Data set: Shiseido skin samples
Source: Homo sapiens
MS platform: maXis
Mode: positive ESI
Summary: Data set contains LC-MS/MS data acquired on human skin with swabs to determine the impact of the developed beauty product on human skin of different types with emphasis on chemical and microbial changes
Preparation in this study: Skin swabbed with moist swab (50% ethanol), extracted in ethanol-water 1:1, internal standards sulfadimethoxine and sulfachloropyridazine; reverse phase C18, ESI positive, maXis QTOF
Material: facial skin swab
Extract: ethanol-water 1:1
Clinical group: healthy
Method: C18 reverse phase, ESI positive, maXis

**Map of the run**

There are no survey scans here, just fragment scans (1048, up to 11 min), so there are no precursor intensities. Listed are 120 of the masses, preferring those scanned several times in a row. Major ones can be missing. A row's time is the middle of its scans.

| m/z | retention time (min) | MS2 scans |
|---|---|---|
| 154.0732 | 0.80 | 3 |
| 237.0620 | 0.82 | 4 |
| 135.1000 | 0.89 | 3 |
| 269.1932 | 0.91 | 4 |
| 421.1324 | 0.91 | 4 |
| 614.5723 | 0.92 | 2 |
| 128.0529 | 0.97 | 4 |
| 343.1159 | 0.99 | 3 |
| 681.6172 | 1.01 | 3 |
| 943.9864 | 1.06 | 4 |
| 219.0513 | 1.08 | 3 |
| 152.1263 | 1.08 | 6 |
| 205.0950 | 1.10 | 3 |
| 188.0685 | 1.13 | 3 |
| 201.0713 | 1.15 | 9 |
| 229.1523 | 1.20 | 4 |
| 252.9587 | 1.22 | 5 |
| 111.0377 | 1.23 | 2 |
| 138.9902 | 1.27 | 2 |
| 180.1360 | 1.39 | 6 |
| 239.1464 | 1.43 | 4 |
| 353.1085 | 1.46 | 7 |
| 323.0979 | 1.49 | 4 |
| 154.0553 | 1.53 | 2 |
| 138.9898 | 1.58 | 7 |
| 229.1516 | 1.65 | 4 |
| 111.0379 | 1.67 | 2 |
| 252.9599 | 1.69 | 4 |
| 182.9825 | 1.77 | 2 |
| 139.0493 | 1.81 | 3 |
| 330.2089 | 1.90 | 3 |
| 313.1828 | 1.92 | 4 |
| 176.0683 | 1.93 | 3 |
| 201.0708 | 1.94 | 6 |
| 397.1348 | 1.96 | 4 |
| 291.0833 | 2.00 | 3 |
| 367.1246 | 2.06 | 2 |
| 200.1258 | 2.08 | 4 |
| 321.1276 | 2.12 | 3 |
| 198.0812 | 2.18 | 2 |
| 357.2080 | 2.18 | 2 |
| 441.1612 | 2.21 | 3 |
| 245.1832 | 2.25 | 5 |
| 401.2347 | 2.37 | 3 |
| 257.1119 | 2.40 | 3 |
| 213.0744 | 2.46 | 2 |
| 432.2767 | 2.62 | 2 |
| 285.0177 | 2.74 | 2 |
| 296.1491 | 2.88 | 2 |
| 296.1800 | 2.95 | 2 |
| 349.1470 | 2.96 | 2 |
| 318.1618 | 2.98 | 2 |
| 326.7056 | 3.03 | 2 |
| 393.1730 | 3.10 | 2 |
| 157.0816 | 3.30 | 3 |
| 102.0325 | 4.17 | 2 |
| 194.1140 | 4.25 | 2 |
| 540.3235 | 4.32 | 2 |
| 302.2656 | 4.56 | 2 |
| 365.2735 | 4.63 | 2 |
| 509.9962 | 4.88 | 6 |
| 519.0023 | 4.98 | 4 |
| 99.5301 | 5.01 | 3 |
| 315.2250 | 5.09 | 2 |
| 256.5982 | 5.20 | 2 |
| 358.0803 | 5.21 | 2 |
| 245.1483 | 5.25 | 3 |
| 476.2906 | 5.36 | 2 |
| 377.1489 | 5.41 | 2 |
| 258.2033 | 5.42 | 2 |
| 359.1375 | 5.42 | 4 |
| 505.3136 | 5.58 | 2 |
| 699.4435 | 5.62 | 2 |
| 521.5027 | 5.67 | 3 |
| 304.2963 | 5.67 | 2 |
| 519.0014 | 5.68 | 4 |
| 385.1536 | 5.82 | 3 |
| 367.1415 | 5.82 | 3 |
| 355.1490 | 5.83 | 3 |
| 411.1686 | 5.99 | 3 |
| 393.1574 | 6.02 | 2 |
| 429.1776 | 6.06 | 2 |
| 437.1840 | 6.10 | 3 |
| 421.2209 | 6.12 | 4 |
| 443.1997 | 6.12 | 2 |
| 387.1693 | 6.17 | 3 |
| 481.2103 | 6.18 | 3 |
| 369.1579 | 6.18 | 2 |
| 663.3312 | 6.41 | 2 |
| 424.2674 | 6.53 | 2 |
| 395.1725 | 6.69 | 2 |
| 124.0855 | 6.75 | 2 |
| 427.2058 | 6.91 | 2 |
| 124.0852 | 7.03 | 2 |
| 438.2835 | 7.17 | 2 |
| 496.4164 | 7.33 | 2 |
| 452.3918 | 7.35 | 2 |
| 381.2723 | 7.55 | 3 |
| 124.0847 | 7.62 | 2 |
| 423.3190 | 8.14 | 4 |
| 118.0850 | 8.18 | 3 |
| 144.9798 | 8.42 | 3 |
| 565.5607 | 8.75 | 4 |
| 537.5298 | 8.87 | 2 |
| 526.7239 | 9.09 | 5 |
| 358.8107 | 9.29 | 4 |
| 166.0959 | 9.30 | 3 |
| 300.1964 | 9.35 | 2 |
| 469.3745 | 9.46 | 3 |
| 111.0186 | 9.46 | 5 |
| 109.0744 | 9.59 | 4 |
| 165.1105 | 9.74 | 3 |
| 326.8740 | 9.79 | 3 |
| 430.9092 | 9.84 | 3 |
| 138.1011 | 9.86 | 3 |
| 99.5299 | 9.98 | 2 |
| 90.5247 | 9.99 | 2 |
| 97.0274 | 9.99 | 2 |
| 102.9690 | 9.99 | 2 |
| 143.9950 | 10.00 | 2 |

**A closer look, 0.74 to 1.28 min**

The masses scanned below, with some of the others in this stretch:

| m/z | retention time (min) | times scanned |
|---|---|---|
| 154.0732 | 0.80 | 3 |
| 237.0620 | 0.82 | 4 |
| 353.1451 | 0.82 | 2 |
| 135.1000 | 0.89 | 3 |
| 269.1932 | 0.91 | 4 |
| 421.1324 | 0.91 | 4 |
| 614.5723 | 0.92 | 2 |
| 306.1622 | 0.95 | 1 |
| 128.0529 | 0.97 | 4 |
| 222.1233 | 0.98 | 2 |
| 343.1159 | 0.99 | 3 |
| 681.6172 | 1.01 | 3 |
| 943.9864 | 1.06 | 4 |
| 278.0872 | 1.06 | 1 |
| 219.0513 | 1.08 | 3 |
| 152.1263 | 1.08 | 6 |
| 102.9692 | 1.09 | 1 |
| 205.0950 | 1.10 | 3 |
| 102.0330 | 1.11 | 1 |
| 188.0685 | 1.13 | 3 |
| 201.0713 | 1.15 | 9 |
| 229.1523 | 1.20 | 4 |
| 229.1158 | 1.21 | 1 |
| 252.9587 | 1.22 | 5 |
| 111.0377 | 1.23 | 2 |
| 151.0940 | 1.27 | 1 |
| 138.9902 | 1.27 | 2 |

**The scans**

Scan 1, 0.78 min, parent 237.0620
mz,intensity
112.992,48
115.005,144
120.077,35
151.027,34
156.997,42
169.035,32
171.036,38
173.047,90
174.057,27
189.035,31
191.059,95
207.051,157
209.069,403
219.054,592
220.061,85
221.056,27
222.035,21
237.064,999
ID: Likely metal adduct ion. This scan alone may not settle the call.

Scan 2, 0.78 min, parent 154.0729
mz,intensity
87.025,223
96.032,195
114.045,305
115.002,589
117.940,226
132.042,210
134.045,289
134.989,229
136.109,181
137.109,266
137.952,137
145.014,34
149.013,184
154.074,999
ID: No confident formula. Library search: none.

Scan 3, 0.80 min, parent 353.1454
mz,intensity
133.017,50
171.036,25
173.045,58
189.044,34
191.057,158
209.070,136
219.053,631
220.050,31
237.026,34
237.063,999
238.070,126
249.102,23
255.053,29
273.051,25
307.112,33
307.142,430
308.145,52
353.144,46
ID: Ion formula probably C20H21N2O4+.
Assigned peaks:
307.142 = C19H19N2O2+ loss of CH2O2
237.063 = C14H9N2O2+
209.070 = C13H9N2O+

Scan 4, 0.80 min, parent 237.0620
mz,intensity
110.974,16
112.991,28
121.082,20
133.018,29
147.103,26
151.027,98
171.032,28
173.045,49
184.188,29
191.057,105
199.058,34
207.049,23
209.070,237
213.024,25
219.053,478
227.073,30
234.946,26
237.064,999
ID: Likely metal adduct ion. This scan alone may not settle the call.

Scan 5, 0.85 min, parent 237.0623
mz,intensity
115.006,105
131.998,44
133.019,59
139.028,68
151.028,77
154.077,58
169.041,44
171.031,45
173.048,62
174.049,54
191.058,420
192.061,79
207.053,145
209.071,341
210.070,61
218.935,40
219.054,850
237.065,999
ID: Likely metal adduct ion.

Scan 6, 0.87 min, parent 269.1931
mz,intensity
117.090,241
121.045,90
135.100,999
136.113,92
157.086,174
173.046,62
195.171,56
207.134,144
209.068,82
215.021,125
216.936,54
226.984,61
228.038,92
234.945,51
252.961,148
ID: Ion formula probably C12H29O6+. This scan alone may not settle the call.
Assigned peaks:
135.100 = C6H15O3+
117.090 = C6H13O2+

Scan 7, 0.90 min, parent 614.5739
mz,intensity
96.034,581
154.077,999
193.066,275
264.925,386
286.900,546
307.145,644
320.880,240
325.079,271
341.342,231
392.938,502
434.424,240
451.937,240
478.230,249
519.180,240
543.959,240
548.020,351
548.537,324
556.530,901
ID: Formula candidates: C37H76NO5+ 0.24. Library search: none.

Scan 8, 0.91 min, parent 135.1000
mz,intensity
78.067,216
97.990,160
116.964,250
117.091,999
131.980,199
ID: C6H15O3+; most likely C6H14O3 as [M+H]+. No structure assigned. Class: Organooxygen compounds. This scan alone may not settle the call.
Assigned peaks:
117.091 = C6H13O2+ loss of H2O

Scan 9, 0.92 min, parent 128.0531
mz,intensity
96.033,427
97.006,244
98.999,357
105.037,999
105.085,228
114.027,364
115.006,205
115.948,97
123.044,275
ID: Ion formula probably C6H10NS+. This scan alone may not settle the call. Some main peaks are unassigned, so the spectrum may be mixed.

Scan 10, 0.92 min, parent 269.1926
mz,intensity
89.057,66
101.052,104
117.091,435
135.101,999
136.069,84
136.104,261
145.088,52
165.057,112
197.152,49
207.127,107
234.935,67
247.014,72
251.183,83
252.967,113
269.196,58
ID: Elutes with scan 8, and the two masses fit one molecule, C6H14O3, as [M+H]+ there and [2M+H]+ here. That would make the ion C12H29O6+.
Assigned peaks:
269.196 = C12H29O6+ (precursor)
251.183 = C12H27O5+ loss of H2O
197.152 = C12H21O2+
135.101 = C6H15O3+
117.091 = C6H13O2+

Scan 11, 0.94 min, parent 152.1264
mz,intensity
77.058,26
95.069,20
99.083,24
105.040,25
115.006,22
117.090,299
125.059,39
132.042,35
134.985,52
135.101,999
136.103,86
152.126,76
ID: C6H18NO3+; most likely C6H14O3 as [M+NH4]+. No structure assigned. This scan alone may not settle the call.
Assigned peaks:
152.126 = C6H18NO3+ (precursor)
135.101 = C6H15O3+ loss of NH3
117.090 = C6H13O2+ loss of H2O + NH3
Chance of each structure for C6H14O3 [M+NH4]+:
1,1'-oxydi-2-propanol, CC(O)COCC(C)O 0.11
2-(2-Ethoxyethoxy)ethanol, CCOCCOCCO 0.09
not listed 0.80

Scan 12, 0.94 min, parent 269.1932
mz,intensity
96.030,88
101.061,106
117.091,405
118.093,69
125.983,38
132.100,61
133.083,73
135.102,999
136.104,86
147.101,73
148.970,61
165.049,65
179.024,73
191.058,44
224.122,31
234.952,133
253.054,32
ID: Elutes with scan 8, and the two masses fit one molecule, C6H14O3, as [M+H]+ there and [2M+H]+ here. The ion is then C12H29O6+.
Assigned peaks:
147.101 = C7H15O3+
135.102 = C6H15O3+
117.091 = C6H13O2+
101.061 = C5H9O2+

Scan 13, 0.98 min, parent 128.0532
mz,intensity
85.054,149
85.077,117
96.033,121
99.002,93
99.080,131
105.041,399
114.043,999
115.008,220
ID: Ion formula probably C6H10NS+. This scan alone may not settle the call. Some main peaks are unassigned, so the spectrum may be mixed.

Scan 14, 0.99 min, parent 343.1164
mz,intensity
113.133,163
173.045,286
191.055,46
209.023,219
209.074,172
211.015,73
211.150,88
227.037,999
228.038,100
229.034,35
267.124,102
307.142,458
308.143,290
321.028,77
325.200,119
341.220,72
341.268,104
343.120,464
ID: Mass differences fit HCl to 307.142. By mass alone: 113.133 C8H17+. No confident formula. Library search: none.

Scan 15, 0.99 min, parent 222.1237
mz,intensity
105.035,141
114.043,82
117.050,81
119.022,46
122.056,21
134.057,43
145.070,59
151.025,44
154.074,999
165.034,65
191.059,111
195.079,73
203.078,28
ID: Ion formula probably C11H16N3O2+. Another ion of the same compound would help confirm this.
Assigned peaks:
105.035 = C7H5O+

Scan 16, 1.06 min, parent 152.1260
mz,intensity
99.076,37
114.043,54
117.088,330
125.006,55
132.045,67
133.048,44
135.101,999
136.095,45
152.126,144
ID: C6H18NO3+; most likely C6H14O3 as [M+NH4]+. No structure assigned. Class: Organooxygen compounds.
Assigned peaks:
152.126 = C6H18NO3+ (precursor)
135.101 = C6H15O3+ loss of NH3
Chance of each structure for C6H14O3 [M+NH4]+:
1,1'-oxydi-2-propanol, CC(O)COCC(C)O 0.17
poly(propylene glycol) macromolecule, CC(O)COC(C)CO 0.12
3-(3-hydroxypropoxy)propan-1-ol, OCCCOCCCO 0.07
not listed 0.64

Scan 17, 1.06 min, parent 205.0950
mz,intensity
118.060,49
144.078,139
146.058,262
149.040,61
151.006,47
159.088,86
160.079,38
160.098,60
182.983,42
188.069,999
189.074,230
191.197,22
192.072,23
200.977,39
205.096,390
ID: Tentatively Tryptophan, NC(Cc1c[nH]c2ccccc12)C(=O)O (C11H12N2O2, [M+H]+). This scan alone may not settle the call.
Assigned peaks:
205.096 = C11H13N2O2+ (precursor)
188.069 = C11H10NO2+ loss of NH3
Chance of each structure for C11H12N2O2 [M+H]+:
Tryptophan, NC(Cc1c[nH]c2ccccc12)C(=O)O 0.58
not listed 0.42

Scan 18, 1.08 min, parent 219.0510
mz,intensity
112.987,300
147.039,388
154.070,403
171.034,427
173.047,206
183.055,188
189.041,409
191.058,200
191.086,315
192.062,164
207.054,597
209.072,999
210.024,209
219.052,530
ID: Mass differences fit CH2O to 189.041, CH2O2 to 173.047. No confident formula. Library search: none.

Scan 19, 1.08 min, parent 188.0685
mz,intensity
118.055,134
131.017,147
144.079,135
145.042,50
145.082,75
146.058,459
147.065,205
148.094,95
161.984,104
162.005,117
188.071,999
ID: Appears at about the same time as scan 17, and together they fit one molecule, C11H12N2O2, as [M+H]+ there and [M+H-NH3]+ here. From this scan alone: Mass differences fit C2H2O to 146.058, CO2 to 144.079. No confident formula. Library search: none.

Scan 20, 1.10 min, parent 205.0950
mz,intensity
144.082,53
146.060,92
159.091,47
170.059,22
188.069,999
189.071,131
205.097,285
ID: Likely Tryptophan, NC(Cc1c[nH]c2ccccc12)C(=O)O (C11H12N2O2, [M+H]+). Class: Indoles and derivatives.
Assigned peaks:
205.097 = C11H13N2O2+ (precursor)
188.069 = C11H10NO2+ loss of NH3
159.091 = C10H11N2+ tryptophan immonium
146.060 = C9H8NO+ loss of C2H5NO
144.082 = C10H10N+ loss of CH3NO2
Chance of each structure for C11H12N2O2 [M+H]+:
Tryptophan, NC(Cc1c[nH]c2ccccc12)C(=O)O 0.82
not listed 0.18

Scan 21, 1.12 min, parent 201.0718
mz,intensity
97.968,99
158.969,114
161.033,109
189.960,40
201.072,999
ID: Likely inorganic or metal-containing ion. This scan alone may not settle the call.

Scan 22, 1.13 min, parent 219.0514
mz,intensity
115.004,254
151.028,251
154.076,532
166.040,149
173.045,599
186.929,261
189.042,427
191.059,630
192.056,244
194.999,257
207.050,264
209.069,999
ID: Mass differences fit CH2O to 189.042, CH2O2 to 173.045. No confident formula. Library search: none.

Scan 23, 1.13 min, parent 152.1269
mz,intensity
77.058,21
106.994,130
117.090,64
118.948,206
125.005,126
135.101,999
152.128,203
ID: C6H18NO3+; most likely C6H14O3 as [M+NH4]+. No structure assigned. This scan alone may not settle the call.
Assigned peaks:
152.128 = C6H18NO3+ (precursor)
135.101 = C6H15O3+ loss of NH3
117.090 = C6H13O2+ loss of H2O + NH3
Chance of each structure for C6H14O3 [M+NH4]+:
1,1'-oxydi-2-propanol, CC(O)COCC(C)O 0.12
2-(2-Ethoxyethoxy)ethanol, CCOCCOCCO 0.09
not listed 0.79

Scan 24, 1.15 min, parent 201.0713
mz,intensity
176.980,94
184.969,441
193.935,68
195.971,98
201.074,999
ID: Likely inorganic or metal-containing ion. This scan alone may not settle the call.

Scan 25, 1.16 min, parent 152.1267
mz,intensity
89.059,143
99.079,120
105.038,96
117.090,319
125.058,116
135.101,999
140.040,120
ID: Likely 2-(2-Ethoxyethoxy)ethanol, CCOCCOCCO (C6H14O3, [M+NH4]+). Class: Organooxygen compounds.
Assigned peaks:
135.101 = C6H15O3+ loss of NH3
117.090 = C6H13O2+ loss of H2O + NH3
99.079 = C6H11O+ loss of 2 H2O + NH3
89.059 = C4H9O2+
Chance of each structure for C6H14O3 [M+NH4]+:
2-(2-Ethoxyethoxy)ethanol, CCOCCOCCO 0.74
not listed 0.26

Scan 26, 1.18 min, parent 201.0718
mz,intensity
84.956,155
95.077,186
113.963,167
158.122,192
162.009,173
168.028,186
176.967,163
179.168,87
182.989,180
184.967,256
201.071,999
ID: Likely inorganic or metal-containing ion. This scan alone may not settle the call.

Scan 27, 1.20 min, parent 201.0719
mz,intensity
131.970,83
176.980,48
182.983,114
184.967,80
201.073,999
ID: Likely inorganic or metal-containing ion. This scan alone may not settle the call.

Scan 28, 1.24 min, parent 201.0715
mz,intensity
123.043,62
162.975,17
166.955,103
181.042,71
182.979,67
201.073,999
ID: Likely inorganic or metal-containing ion. This scan alone may not settle the call.

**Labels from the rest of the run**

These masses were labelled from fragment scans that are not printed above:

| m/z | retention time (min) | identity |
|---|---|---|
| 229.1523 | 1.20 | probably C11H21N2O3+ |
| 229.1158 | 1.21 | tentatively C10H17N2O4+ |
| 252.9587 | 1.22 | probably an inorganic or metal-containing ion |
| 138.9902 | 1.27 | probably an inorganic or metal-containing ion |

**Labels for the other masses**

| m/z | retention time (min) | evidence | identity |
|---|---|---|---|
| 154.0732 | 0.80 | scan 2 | unknown |
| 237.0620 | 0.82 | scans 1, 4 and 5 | probably a metal adduct ion |
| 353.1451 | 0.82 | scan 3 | tentatively C20H21N2O4+ |
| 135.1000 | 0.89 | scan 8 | probably C6H14O3 [M+H]+ |
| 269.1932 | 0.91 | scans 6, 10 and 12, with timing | probably [2M+H]+ of the molecule that gives 135.1000 (C6H14O3) |
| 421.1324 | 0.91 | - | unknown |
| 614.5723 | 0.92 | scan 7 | unknown |
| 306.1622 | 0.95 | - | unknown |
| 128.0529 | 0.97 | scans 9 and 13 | tentatively C6H10NS+ (the spectrum may be mixed) |
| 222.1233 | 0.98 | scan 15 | tentatively C11H16N3O2+ |
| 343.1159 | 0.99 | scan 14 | unknown |
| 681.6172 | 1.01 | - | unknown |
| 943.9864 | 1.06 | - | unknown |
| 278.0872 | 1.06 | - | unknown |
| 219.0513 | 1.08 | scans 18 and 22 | unknown |
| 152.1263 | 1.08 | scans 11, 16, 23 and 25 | likely 2-(2-Ethoxyethoxy)ethanol, C6H14O3 [M+NH4]+, usually a lab contaminant |
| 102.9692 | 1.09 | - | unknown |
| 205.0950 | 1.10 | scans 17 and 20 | likely Tryptophan, C11H12N2O2 [M+H]+ |
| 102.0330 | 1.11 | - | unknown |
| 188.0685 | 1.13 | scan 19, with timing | probably [M+H-NH3]+ of the molecule that gives 205.0950 (likely Tryptophan) |
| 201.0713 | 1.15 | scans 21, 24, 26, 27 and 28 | probably an inorganic or metal-containing ion |
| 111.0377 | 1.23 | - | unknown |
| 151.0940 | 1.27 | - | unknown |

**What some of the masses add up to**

- At 0.89 min, 2 masses probably come from one molecule, C6H14O3: 135.1000 [M+H]+ and 269.1932 [2M+H]+.
- At 1.10 min, 2 masses probably come from one molecule, likely Tryptophan (C11H12N2O2): 205.0950 [M+H]+ and 188.0685 [M+H-NH3]+.